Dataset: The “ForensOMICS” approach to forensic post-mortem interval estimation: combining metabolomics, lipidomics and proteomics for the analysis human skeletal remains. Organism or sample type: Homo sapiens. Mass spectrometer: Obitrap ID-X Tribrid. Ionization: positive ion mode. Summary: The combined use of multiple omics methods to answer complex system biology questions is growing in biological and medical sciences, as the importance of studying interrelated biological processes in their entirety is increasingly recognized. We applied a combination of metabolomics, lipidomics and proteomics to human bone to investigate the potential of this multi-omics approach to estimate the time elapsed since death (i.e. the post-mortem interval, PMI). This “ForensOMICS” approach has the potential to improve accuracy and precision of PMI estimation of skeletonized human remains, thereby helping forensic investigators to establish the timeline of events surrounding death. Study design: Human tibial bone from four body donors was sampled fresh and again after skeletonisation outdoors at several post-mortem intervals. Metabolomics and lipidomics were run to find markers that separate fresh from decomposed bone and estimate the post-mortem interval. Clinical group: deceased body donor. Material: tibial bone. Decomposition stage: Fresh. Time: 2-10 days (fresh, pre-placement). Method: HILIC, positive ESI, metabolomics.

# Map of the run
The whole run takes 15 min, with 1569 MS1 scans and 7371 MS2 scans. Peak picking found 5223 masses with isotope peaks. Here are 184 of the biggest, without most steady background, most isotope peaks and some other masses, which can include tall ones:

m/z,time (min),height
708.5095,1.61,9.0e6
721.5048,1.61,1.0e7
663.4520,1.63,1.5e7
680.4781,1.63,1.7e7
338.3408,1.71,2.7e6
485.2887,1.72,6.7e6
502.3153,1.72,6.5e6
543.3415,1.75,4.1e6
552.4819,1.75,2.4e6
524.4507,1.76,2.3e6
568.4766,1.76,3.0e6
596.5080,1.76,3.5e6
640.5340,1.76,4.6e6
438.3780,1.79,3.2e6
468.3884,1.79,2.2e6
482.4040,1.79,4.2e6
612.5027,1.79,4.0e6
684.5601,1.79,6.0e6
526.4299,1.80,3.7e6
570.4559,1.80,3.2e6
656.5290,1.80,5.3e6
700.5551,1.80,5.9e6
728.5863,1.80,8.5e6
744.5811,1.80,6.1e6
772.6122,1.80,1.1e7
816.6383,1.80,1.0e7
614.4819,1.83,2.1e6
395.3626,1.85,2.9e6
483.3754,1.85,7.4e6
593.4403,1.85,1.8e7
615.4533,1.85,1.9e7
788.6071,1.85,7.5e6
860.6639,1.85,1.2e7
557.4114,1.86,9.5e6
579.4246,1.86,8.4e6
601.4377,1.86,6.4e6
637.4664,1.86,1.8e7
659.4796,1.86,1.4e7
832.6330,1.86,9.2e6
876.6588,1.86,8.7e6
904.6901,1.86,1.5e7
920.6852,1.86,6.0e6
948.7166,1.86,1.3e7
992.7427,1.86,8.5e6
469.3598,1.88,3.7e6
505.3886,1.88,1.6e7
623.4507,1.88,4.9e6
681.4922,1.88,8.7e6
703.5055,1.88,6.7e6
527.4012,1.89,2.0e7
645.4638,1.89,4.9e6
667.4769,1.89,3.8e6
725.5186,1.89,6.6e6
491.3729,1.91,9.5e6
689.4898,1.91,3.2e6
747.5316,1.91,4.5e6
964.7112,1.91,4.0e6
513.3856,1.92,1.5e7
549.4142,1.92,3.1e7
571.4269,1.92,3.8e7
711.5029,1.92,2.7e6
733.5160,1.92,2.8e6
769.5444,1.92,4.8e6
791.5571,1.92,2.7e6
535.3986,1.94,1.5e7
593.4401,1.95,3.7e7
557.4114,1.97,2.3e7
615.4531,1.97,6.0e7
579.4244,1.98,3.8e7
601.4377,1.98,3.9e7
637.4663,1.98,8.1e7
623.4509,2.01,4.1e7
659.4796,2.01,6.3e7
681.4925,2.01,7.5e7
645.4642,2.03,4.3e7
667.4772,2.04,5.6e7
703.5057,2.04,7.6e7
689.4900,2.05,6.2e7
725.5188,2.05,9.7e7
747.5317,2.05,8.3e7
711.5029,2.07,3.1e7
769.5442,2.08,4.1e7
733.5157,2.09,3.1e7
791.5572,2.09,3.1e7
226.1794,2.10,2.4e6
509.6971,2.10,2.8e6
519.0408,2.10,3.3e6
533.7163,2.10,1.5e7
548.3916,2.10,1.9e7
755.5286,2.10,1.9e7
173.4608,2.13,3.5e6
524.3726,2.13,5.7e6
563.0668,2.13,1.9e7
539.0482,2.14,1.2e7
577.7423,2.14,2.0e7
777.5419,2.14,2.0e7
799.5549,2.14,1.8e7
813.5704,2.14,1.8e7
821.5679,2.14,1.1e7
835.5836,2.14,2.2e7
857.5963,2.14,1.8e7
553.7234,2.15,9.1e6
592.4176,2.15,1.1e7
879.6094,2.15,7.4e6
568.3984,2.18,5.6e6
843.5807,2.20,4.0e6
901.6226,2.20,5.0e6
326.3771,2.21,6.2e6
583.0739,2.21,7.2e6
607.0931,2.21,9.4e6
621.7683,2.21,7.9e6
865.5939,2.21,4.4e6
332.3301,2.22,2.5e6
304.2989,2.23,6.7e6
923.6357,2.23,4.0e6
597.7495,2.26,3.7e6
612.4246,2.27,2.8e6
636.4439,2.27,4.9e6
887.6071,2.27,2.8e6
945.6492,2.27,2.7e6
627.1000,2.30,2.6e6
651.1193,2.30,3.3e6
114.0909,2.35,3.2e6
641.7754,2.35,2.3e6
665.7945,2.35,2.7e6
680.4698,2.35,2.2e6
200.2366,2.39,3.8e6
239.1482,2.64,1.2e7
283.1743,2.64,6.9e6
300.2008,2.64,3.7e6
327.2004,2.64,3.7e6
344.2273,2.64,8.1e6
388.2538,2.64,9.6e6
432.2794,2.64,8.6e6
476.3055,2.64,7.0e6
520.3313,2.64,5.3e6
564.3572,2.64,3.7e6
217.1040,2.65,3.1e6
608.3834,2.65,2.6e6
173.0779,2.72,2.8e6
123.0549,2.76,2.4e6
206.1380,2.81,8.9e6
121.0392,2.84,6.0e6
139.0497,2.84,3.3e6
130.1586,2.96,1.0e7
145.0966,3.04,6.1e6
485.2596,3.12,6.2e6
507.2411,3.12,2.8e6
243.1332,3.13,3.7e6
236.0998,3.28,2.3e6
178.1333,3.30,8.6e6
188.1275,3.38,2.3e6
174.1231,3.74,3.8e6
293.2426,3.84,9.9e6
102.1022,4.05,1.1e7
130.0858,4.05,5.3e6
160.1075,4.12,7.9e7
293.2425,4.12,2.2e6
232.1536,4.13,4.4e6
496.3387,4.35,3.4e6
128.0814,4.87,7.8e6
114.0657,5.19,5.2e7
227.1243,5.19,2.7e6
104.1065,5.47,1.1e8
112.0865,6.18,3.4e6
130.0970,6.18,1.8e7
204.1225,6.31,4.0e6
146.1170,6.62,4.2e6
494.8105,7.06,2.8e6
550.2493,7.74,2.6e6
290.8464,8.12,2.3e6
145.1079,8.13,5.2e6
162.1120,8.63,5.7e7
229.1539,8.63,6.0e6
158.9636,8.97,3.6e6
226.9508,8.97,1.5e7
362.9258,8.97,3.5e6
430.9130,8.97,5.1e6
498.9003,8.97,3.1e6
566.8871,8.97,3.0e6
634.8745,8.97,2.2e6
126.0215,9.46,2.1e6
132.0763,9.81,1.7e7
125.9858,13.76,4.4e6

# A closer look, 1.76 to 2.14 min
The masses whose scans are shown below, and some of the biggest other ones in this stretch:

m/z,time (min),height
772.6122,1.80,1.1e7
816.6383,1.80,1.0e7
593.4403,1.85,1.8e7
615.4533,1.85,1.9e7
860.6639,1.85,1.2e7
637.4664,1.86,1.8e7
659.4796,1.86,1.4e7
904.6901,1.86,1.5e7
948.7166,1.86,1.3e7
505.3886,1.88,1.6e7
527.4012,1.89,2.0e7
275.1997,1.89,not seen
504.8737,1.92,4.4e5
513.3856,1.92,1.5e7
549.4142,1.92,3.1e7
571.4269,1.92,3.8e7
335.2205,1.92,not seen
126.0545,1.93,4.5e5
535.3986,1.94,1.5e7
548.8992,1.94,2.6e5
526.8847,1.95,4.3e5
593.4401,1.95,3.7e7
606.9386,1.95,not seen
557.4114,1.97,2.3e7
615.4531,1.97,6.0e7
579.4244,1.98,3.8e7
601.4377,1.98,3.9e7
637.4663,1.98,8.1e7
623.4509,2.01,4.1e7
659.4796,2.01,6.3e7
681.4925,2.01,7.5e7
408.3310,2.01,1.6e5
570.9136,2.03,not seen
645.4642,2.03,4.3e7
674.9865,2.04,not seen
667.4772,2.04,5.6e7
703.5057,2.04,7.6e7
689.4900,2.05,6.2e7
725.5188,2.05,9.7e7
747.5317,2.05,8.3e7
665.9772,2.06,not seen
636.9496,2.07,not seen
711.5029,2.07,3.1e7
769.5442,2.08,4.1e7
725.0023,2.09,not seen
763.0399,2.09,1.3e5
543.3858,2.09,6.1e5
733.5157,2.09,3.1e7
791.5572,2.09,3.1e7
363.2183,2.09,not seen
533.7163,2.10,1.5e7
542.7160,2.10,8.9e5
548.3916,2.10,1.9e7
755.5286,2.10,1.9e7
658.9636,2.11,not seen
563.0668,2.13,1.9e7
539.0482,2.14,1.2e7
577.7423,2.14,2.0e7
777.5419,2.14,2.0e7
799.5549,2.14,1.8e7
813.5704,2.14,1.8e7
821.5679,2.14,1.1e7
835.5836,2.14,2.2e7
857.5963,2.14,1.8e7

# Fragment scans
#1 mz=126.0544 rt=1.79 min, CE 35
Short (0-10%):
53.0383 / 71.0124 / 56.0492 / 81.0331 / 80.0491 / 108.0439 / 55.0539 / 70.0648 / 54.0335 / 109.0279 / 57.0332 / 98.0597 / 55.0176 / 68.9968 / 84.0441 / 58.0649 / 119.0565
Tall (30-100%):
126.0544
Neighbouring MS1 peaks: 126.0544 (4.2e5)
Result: Composition C6H8NO2+; not identified further.
Assigned peaks: 53.0383: C4H5+ (C2H3NO2 lost); 54.0335: C3H4N+ (C3H4O2 lost); 55.0176: C3H3O+ (C3H5NO lost); 55.0539: C4H7+ (C2HNO2 lost); 56.0492: C3H6N+ (C3H2O2 lost); 57.0332: C3H5O+ (C3H3NO lost); 68.9968: C3HO2+ (C3H7N lost); 70.0648: C4H8N+ (C2O2 lost); 71.0124: C3H3O2+ (C3H5N lost); 80.0491: C5H6N+ (CH2O2 lost); 81.0331: C5H5O+ (CH3NO lost); 84.0441: C4H6NO+ (C2H2O lost); 98.0597: C5H8NO+ (CO lost); 108.0439: C6H6NO+ (H2O lost); 109.0279: C6H5O2+ (NH3 lost); 126.0544: C6H8NO2+ precursor

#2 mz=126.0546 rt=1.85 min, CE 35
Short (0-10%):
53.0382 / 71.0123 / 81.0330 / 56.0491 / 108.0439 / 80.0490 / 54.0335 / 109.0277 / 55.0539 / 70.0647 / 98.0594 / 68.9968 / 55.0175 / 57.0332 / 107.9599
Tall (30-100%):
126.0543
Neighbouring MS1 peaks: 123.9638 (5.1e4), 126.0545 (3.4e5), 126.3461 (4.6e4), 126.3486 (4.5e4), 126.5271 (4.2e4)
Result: Ion C6H8NO2+, likely [M+H]+ of C6H7NO2; structure open.
Structure candidates for C6H7NO2 [M+H]+, most likely first: 2-methyl-4H-1,4-oxazepin-5-one, CC1=CNC(=O)C=CO1, p=6%; Cc1occc(=O)c1N (in silico), p=4%; Cc1c(N)occc1=O (in silico), p=3%; other, p=87%
Assigned peaks: 53.0382: C4H5+ (C2H3NO2 lost); 54.0335: C3H4N+ (C3H4O2 lost); 55.0175: C3H3O+ (C3H5NO lost); 55.0539: C4H7+ (C2HNO2 lost); 56.0491: C3H6N+ (C3H2O2 lost); 57.0332: C3H5O+ (C3H3NO lost); 68.9968: C3HO2+ (C3H7N lost); 70.0647: C4H8N+ (C2O2 lost); 71.0123: C3H3O2+ (C3H5N lost); 80.0490: C5H6N+ (CH2O2 lost); 81.0330: C5H5O+ (CH3NO lost); 98.0594: C5H8NO+ (CO lost); 108.0439: C6H6NO+ (H2O lost); 109.0277: C6H5O2+ (NH3 lost); 126.0543: C6H8NO2+ precursor

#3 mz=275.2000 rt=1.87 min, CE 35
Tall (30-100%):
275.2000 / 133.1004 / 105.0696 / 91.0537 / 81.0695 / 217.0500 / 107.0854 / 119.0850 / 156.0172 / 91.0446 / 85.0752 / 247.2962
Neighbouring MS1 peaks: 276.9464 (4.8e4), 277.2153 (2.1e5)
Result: Composition C18H27O2+; not identified further.
Structure candidates for C18H26O2 [M+H]+, most likely first: Empenthrin, C#CC(OC(=O)C1C(C=C(C)C)C1(C)C)C(C)=CCC, p=18%; other, p=82%
Assigned peaks: 81.0695: C6H9+; 91.0537: C7H7+; 105.0696: C8H9+; 107.0854: C8H11+; 119.0850: C9H11+; 133.1004: C10H13+; 275.2000: C18H27O2+ precursor

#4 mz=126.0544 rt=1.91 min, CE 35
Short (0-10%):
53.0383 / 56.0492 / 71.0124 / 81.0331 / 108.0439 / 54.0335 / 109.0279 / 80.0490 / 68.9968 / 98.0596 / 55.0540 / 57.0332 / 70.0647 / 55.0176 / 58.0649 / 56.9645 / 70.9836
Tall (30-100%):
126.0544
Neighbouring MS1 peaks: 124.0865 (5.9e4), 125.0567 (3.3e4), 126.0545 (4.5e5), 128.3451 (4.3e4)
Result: Ion C6H8NO2+, likely [M+H]+ of C6H7NO2; structure open.
Structure candidates for C6H7NO2 [M+H]+, most likely first: 2-methyl-4H-1,4-oxazepin-5-one, CC1=CNC(=O)C=CO1, p=6%; Cc1occc(=O)c1N (in silico), p=4%; Cc1c(N)occc1=O (in silico), p=3%; other, p=87%
Assigned peaks: 53.0383: C4H5+ (C2H3NO2 lost); 54.0335: C3H4N+ (C3H4O2 lost); 55.0176: C3H3O+ (C3H5NO lost); 55.0540: C4H7+ (C2HNO2 lost); 56.0492: C3H6N+ (C3H2O2 lost); 57.0332: C3H5O+ (C3H3NO lost); 68.9968: C3HO2+ (C3H7N lost); 70.0647: C4H8N+ (C2O2 lost); 71.0124: C3H3O2+ (C3H5N lost); 80.0490: C5H6N+ (CH2O2 lost); 81.0331: C5H5O+ (CH3NO lost); 98.0596: C5H8NO+ (CO lost); 108.0439: C6H6NO+ (H2O lost); 109.0279: C6H5O2+ (NH3 lost); 126.0544: C6H8NO2+ precursor

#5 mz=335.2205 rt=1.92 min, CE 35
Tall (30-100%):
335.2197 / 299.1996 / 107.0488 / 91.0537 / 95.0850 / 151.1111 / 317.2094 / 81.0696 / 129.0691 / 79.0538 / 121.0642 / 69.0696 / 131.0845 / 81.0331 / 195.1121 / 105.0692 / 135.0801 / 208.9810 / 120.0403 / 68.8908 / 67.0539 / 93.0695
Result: Composition C20H31O4+; not identified further.
Assigned peaks: 67.0539: C5H7+; 69.0696: C5H9+; 79.0538: C6H7+; 81.0331: C5H5O+; 81.0696: C6H9+; 91.0537: C7H7+; 93.0695: C7H9+; 95.0850: C7H11+; 105.0692: C8H9+; 107.0488: C7H7O+; 121.0642: C8H9O+; 129.0691: C10H9+; 131.0845: C10H11+; 135.0801: C9H11O+; 151.1111: C10H15O+; 299.1996: C20H27O2+ (2 H2O lost); 317.2094: C20H29O3+ (H2O lost); 335.2197: C20H31O4+ precursor

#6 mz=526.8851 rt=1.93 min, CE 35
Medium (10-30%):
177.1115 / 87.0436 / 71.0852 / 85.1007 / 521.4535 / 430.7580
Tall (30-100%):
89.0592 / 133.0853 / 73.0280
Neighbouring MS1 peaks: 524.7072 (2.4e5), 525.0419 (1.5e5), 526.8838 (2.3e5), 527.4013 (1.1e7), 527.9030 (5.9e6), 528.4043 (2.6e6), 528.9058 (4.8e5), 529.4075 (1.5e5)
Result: No confident match or formula. The spectrum may be mixed.

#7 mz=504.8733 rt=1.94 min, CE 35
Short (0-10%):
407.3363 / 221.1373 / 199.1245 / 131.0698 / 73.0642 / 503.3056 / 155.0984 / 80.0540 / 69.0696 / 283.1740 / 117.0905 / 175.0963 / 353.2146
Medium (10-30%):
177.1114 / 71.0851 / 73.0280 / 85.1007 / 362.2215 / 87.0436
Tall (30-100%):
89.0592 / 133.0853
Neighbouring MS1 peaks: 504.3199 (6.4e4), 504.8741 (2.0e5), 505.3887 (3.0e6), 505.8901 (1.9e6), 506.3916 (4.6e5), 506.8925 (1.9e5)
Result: Unassigned. The spectrum may be mixed.

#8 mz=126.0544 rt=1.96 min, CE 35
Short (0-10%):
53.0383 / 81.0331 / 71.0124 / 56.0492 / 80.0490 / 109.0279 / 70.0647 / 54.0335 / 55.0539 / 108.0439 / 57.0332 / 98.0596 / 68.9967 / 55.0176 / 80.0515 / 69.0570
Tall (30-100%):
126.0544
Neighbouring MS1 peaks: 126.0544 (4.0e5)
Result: Ion C6H8NO2+, likely [M+H]+ of C6H7NO2; structure open.
Structure candidates for C6H7NO2 [M+H]+, most likely first: 2-methyl-4H-1,4-oxazepin-5-one, CC1=CNC(=O)C=CO1, p=6%; Cc1occc(=O)c1N (in silico), p=4%; Cc1c(N)occc1=O (in silico), p=3%; other, p=87%
Assigned peaks: 53.0383: C4H5+ (C2H3NO2 lost); 54.0335: C3H4N+ (C3H4O2 lost); 55.0176: C3H3O+ (C3H5NO lost); 55.0539: C4H7+ (C2HNO2 lost); 56.0492: C3H6N+ (C3H2O2 lost); 57.0332: C3H5O+ (C3H3NO lost); 68.9967: C3HO2+ (C3H7N lost); 70.0647: C4H8N+ (C2O2 lost); 71.0124: C3H3O2+ (C3H5N lost); 80.0490: C5H6N+ (CH2O2 lost); 81.0331: C5H5O+ (CH3NO lost); 98.0596: C5H8NO+ (CO lost); 108.0439: C6H6NO+ (H2O lost); 109.0279: C6H5O2+ (NH3 lost); 126.0544: C6H8NO2+ precursor

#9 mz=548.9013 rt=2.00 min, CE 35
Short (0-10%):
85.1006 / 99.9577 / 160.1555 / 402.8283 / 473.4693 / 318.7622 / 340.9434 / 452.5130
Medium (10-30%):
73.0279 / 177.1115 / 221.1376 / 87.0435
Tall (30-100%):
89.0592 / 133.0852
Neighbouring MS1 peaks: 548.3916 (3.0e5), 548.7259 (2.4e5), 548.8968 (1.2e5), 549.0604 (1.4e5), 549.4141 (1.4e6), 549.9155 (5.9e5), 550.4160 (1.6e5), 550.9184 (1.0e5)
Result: Unknown. The spectrum may be mixed.

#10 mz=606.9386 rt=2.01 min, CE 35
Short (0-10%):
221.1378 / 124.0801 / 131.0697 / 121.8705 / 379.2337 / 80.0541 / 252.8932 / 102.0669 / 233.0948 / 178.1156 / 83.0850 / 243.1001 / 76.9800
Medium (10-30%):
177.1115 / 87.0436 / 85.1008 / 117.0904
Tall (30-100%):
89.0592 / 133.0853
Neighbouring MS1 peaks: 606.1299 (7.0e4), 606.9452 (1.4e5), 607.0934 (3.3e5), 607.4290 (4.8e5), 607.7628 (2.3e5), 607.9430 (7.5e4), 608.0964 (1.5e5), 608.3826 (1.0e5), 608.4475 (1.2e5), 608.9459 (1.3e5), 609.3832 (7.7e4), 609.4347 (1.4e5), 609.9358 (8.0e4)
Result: Unknown.

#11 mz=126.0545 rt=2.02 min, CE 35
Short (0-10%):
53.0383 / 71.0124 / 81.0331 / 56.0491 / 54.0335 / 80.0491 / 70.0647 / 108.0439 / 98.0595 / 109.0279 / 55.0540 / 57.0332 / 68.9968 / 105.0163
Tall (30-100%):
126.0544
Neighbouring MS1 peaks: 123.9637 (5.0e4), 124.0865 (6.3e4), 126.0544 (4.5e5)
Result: Composition C6H8NO2+; not identified further.
Assigned peaks: 53.0383: C4H5+ (C2H3NO2 lost); 54.0335: C3H4N+ (C3H4O2 lost); 55.0540: C4H7+ (C2HNO2 lost); 56.0491: C3H6N+ (C3H2O2 lost); 57.0332: C3H5O+ (C3H3NO lost); 68.9968: C3HO2+ (C3H7N lost); 70.0647: C4H8N+ (C2O2 lost); 71.0124: C3H3O2+ (C3H5N lost); 80.0491: C5H6N+ (CH2O2 lost); 81.0331: C5H5O+ (CH3NO lost); 98.0595: C5H8NO+ (CO lost); 108.0439: C6H6NO+ (H2O lost); 109.0279: C6H5O2+ (NH3 lost); 126.0544: C6H8NO2+ precursor

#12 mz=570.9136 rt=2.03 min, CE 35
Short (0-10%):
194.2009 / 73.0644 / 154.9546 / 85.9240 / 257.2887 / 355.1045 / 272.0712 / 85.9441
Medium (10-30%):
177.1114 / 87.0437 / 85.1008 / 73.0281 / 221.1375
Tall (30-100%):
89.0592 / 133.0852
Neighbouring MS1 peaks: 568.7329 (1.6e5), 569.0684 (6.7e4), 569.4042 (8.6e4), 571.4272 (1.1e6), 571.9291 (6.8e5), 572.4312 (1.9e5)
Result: Unknown.

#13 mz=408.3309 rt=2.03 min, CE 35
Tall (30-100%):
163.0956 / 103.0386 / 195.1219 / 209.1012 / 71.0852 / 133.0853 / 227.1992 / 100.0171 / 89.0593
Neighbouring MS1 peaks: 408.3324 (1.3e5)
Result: Best ion formula, uncertain: C21H46NO6+. Another ion of the same compound would help confirm this.
Assigned peaks: 71.0852: C5H11+; 103.0386: C4H7O3+; 163.0956: C7H15O4+; 195.1219: C8H19O5+; 209.1012: C8H17O6+

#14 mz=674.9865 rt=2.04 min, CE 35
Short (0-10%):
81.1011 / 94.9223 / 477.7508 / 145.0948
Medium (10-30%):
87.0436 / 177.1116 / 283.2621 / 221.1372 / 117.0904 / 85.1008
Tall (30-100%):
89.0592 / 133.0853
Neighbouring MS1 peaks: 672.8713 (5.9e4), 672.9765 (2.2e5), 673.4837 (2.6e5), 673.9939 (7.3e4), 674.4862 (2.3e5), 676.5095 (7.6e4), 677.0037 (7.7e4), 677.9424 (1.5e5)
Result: Unknown.

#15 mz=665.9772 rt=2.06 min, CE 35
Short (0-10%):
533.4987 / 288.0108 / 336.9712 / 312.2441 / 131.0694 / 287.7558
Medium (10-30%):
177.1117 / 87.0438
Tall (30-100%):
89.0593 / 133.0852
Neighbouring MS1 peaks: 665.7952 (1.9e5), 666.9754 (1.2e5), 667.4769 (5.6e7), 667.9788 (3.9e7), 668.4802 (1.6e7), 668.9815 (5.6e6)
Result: Not annotated.

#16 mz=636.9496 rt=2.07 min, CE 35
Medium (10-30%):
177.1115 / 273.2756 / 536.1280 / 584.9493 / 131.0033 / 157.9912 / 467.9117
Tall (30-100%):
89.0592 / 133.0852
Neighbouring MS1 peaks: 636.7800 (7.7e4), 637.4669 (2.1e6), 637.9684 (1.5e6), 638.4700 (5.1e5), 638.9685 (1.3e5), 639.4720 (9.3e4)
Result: Unassigned.

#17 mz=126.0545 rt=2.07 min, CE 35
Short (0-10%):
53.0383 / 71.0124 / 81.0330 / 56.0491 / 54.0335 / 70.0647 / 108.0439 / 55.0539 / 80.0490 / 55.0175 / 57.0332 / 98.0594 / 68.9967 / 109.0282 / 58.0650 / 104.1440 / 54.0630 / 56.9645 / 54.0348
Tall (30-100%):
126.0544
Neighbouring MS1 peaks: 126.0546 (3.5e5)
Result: Composition C6H8NO2+; not identified further.
Assigned peaks: 53.0383: C4H5+ (C2H3NO2 lost); 54.0335: C3H4N+ (C3H4O2 lost); 55.0175: C3H3O+ (C3H5NO lost); 55.0539: C4H7+ (C2HNO2 lost); 56.0491: C3H6N+ (C3H2O2 lost); 57.0332: C3H5O+ (C3H3NO lost); 68.9967: C3HO2+ (C3H7N lost); 70.0647: C4H8N+ (C2O2 lost); 71.0124: C3H3O2+ (C3H5N lost); 80.0490: C5H6N+ (CH2O2 lost); 81.0330: C5H5O+ (CH3NO lost); 98.0594: C5H8NO+ (CO lost); 108.0439: C6H6NO+ (H2O lost); 109.0282: C6H5O2+ (NH3 lost); 126.0544: C6H8NO2+ precursor

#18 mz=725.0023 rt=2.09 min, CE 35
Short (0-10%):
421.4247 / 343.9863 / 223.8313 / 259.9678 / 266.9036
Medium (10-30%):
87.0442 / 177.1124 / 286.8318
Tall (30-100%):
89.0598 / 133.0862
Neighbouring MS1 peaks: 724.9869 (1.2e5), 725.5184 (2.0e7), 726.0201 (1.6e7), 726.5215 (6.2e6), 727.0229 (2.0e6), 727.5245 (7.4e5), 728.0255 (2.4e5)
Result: Unassigned.

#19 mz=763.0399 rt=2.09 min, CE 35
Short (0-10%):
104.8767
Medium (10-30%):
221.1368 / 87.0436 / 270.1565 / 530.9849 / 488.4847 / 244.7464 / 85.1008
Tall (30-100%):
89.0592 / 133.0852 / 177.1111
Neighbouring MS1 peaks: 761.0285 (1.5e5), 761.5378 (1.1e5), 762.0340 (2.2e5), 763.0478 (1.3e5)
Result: Unknown.

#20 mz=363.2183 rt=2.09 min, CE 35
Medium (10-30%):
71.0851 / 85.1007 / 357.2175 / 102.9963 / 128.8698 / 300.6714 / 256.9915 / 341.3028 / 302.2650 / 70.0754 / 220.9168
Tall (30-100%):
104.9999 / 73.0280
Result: Best ion formula, uncertain: C18H35O5S+. This scan alone may not settle the call.
Structure candidates for C18H34O5S [M+H]+, most likely first: CCCCCCCCCCCCOC(=O)CCS(=O)CCC(=O)O (in silico), p=12%; other, p=88%
Assigned peaks: 71.0851: C5H11+; 73.0280: C3H5O2+; 85.1007: C6H13+; 104.9999: C3H5O2S+

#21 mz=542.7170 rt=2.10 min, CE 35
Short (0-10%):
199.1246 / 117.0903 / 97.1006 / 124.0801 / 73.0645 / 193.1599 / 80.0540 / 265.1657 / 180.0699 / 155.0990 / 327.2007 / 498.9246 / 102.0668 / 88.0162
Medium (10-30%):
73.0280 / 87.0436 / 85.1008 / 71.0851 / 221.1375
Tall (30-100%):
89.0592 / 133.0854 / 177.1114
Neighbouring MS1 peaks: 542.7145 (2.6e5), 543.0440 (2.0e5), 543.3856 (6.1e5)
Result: Likely multiply charged ion. Another ion of the same compound would help confirm this.

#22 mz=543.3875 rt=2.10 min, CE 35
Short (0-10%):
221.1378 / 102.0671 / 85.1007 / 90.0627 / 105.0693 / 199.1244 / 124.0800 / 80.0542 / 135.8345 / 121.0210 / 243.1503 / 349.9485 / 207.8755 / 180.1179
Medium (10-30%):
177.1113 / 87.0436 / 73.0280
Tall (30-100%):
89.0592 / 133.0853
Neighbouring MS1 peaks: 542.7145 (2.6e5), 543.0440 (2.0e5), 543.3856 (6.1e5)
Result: Best ion formula, uncertain: C30H55O8+.
Assigned peaks: 73.0280: C3H5O2+; 85.1007: C6H13+; 87.0436: C4H7O2+; 105.0693: C8H9+

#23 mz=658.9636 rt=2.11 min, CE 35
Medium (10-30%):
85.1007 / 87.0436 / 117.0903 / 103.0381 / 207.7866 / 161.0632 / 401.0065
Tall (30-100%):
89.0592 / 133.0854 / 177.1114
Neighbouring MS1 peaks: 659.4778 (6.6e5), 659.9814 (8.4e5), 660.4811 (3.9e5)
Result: Ranked ion formulas (unconfirmed): C17H18NaO22P2+ 0.13.

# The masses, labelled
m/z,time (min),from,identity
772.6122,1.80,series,"likely a PEG-type polymer or detergent, one of a series 44.026 Da apart in neutral mass"
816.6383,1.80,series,"likely a PEG-type polymer or detergent, one of a series 44.026 Da apart in neutral mass"
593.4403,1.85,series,"likely a PEG-type polymer or detergent, one of a series 44.026 Da apart in neutral mass"
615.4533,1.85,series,"likely a PEG-type polymer or detergent, one of a series 44.026 Da apart in neutral mass"
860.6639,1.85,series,"likely a PEG-type polymer or detergent, one of a series 44.026 Da apart in neutral mass"
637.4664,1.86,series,"likely a PEG-type polymer or detergent, one of a series 44.026 Da apart in neutral mass"
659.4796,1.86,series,"likely a PEG-type polymer or detergent, one of a series 44.026 Da apart in neutral mass"
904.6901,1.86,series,"likely a PEG-type polymer or detergent, one of a series 44.026 Da apart in neutral mass"
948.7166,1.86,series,"likely a PEG-type polymer or detergent, one of a series 44.026 Da apart in neutral mass"
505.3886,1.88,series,"likely a PEG-type polymer or detergent, one of a series 44.026 Da apart in neutral mass"
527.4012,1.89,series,"likely a PEG-type polymer or detergent, one of a series 44.026 Da apart in neutral mass"
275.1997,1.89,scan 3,"C18H27O2+ (not in the survey scan, so doubtful)"
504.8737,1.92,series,"likely a PEG-type polymer or detergent, one of a series 44.026 Da apart in neutral mass"
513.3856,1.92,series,"likely a PEG-type polymer or detergent, one of a series 44.026 Da apart in neutral mass"
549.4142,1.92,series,"likely a PEG-type polymer or detergent, one of a series 44.026 Da apart in neutral mass"
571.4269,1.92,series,"likely a PEG-type polymer or detergent, one of a series 44.026 Da apart in neutral mass"
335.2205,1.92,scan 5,"C20H31O4+ (not in the survey scan, so doubtful)"
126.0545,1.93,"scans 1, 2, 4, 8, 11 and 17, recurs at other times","probably C6H7NO2 [M+H]+ (perhaps background, or a peak's tail)"
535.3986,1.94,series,"likely a PEG-type polymer or detergent, one of a series 44.026 Da apart in neutral mass"
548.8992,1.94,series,"likely a PEG-type polymer or detergent, one of a series 44.026 Da apart in neutral mass"
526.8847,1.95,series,"likely a PEG-type polymer or detergent, one of a series 44.026 Da apart in neutral mass"
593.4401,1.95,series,"likely a PEG-type polymer or detergent, one of a series 44.026 Da apart in neutral mass"
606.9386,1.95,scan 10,unknown
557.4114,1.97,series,"likely a PEG-type polymer or detergent, one of a series 44.026 Da apart in neutral mass"
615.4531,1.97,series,"likely a PEG-type polymer or detergent, one of a series 44.026 Da apart in neutral mass"
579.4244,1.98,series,"likely a PEG-type polymer or detergent, one of a series 44.026 Da apart in neutral mass"
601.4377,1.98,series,"likely a PEG-type polymer or detergent, one of a series 44.026 Da apart in neutral mass"
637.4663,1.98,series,"likely a PEG-type polymer or detergent, one of a series 44.026 Da apart in neutral mass"
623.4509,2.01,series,"likely a PEG-type polymer or detergent, one of a series 44.026 Da apart in neutral mass"
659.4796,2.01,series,"likely a PEG-type polymer or detergent, one of a series 44.026 Da apart in neutral mass"
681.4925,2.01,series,"likely a PEG-type polymer or detergent, one of a series 44.026 Da apart in neutral mass"
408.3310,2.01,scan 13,"tentatively C21H46NO6+, in a PEG-type series, so probably a contaminant"
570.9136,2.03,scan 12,unknown
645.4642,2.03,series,"likely a PEG-type polymer or detergent, one of a series 44.026 Da apart in neutral mass"
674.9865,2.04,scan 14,unknown
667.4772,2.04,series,"likely a PEG-type polymer or detergent, one of a series 44.026 Da apart in neutral mass"
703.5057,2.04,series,"likely a PEG-type polymer or detergent, one of a series 44.026 Da apart in neutral mass"
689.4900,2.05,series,"likely a PEG-type polymer or detergent, one of a series 44.026 Da apart in neutral mass"
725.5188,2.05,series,"likely a PEG-type polymer or detergent, one of a series 44.026 Da apart in neutral mass"
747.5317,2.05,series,"likely a PEG-type polymer or detergent, one of a series 44.026 Da apart in neutral mass"
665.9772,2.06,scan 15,unknown
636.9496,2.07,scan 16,unknown
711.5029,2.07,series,"likely a PEG-type polymer or detergent, one of a series 44.026 Da apart in neutral mass"
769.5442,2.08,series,"likely a PEG-type polymer or detergent, one of a series 44.026 Da apart in neutral mass"
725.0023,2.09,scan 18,unknown
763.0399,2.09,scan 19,unknown
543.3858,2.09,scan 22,tentatively C30H55O8+
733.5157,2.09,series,"likely a PEG-type polymer or detergent, one of a series 44.026 Da apart in neutral mass"
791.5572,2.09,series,"likely a PEG-type polymer or detergent, one of a series 44.026 Da apart in neutral mass"
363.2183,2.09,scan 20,"tentatively C18H35O5S+ (not in the survey scan, so doubtful)"
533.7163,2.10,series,"likely a PEG-type polymer or detergent, one of a series 44.026 Da apart in neutral mass"
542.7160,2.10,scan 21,probably a multiply charged ion
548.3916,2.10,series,"likely a PEG-type polymer or detergent, one of a series 44.026 Da apart in neutral mass"
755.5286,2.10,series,"likely a PEG-type polymer or detergent, one of a series 44.026 Da apart in neutral mass"
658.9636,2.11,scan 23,unknown
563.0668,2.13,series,"likely a PEG-type polymer or detergent, one of a series 44.026 Da apart in neutral mass"
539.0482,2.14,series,"likely a PEG-type polymer or detergent, one of a series 44.026 Da apart in neutral mass"
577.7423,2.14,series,"likely a PEG-type polymer or detergent, one of a series 44.026 Da apart in neutral mass"
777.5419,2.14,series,"likely a PEG-type polymer or detergent, one of a series 44.026 Da apart in neutral mass"
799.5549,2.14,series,"likely a PEG-type polymer or detergent, one of a series 44.026 Da apart in neutral mass"
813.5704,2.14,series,"likely a PEG-type polymer or detergent, one of a series 44.026 Da apart in neutral mass"
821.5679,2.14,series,"likely a PEG-type polymer or detergent, one of a series 44.026 Da apart in neutral mass"
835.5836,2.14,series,"likely a PEG-type polymer or detergent, one of a series 44.026 Da apart in neutral mass"
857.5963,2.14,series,"likely a PEG-type polymer or detergent, one of a series 44.026 Da apart in neutral mass"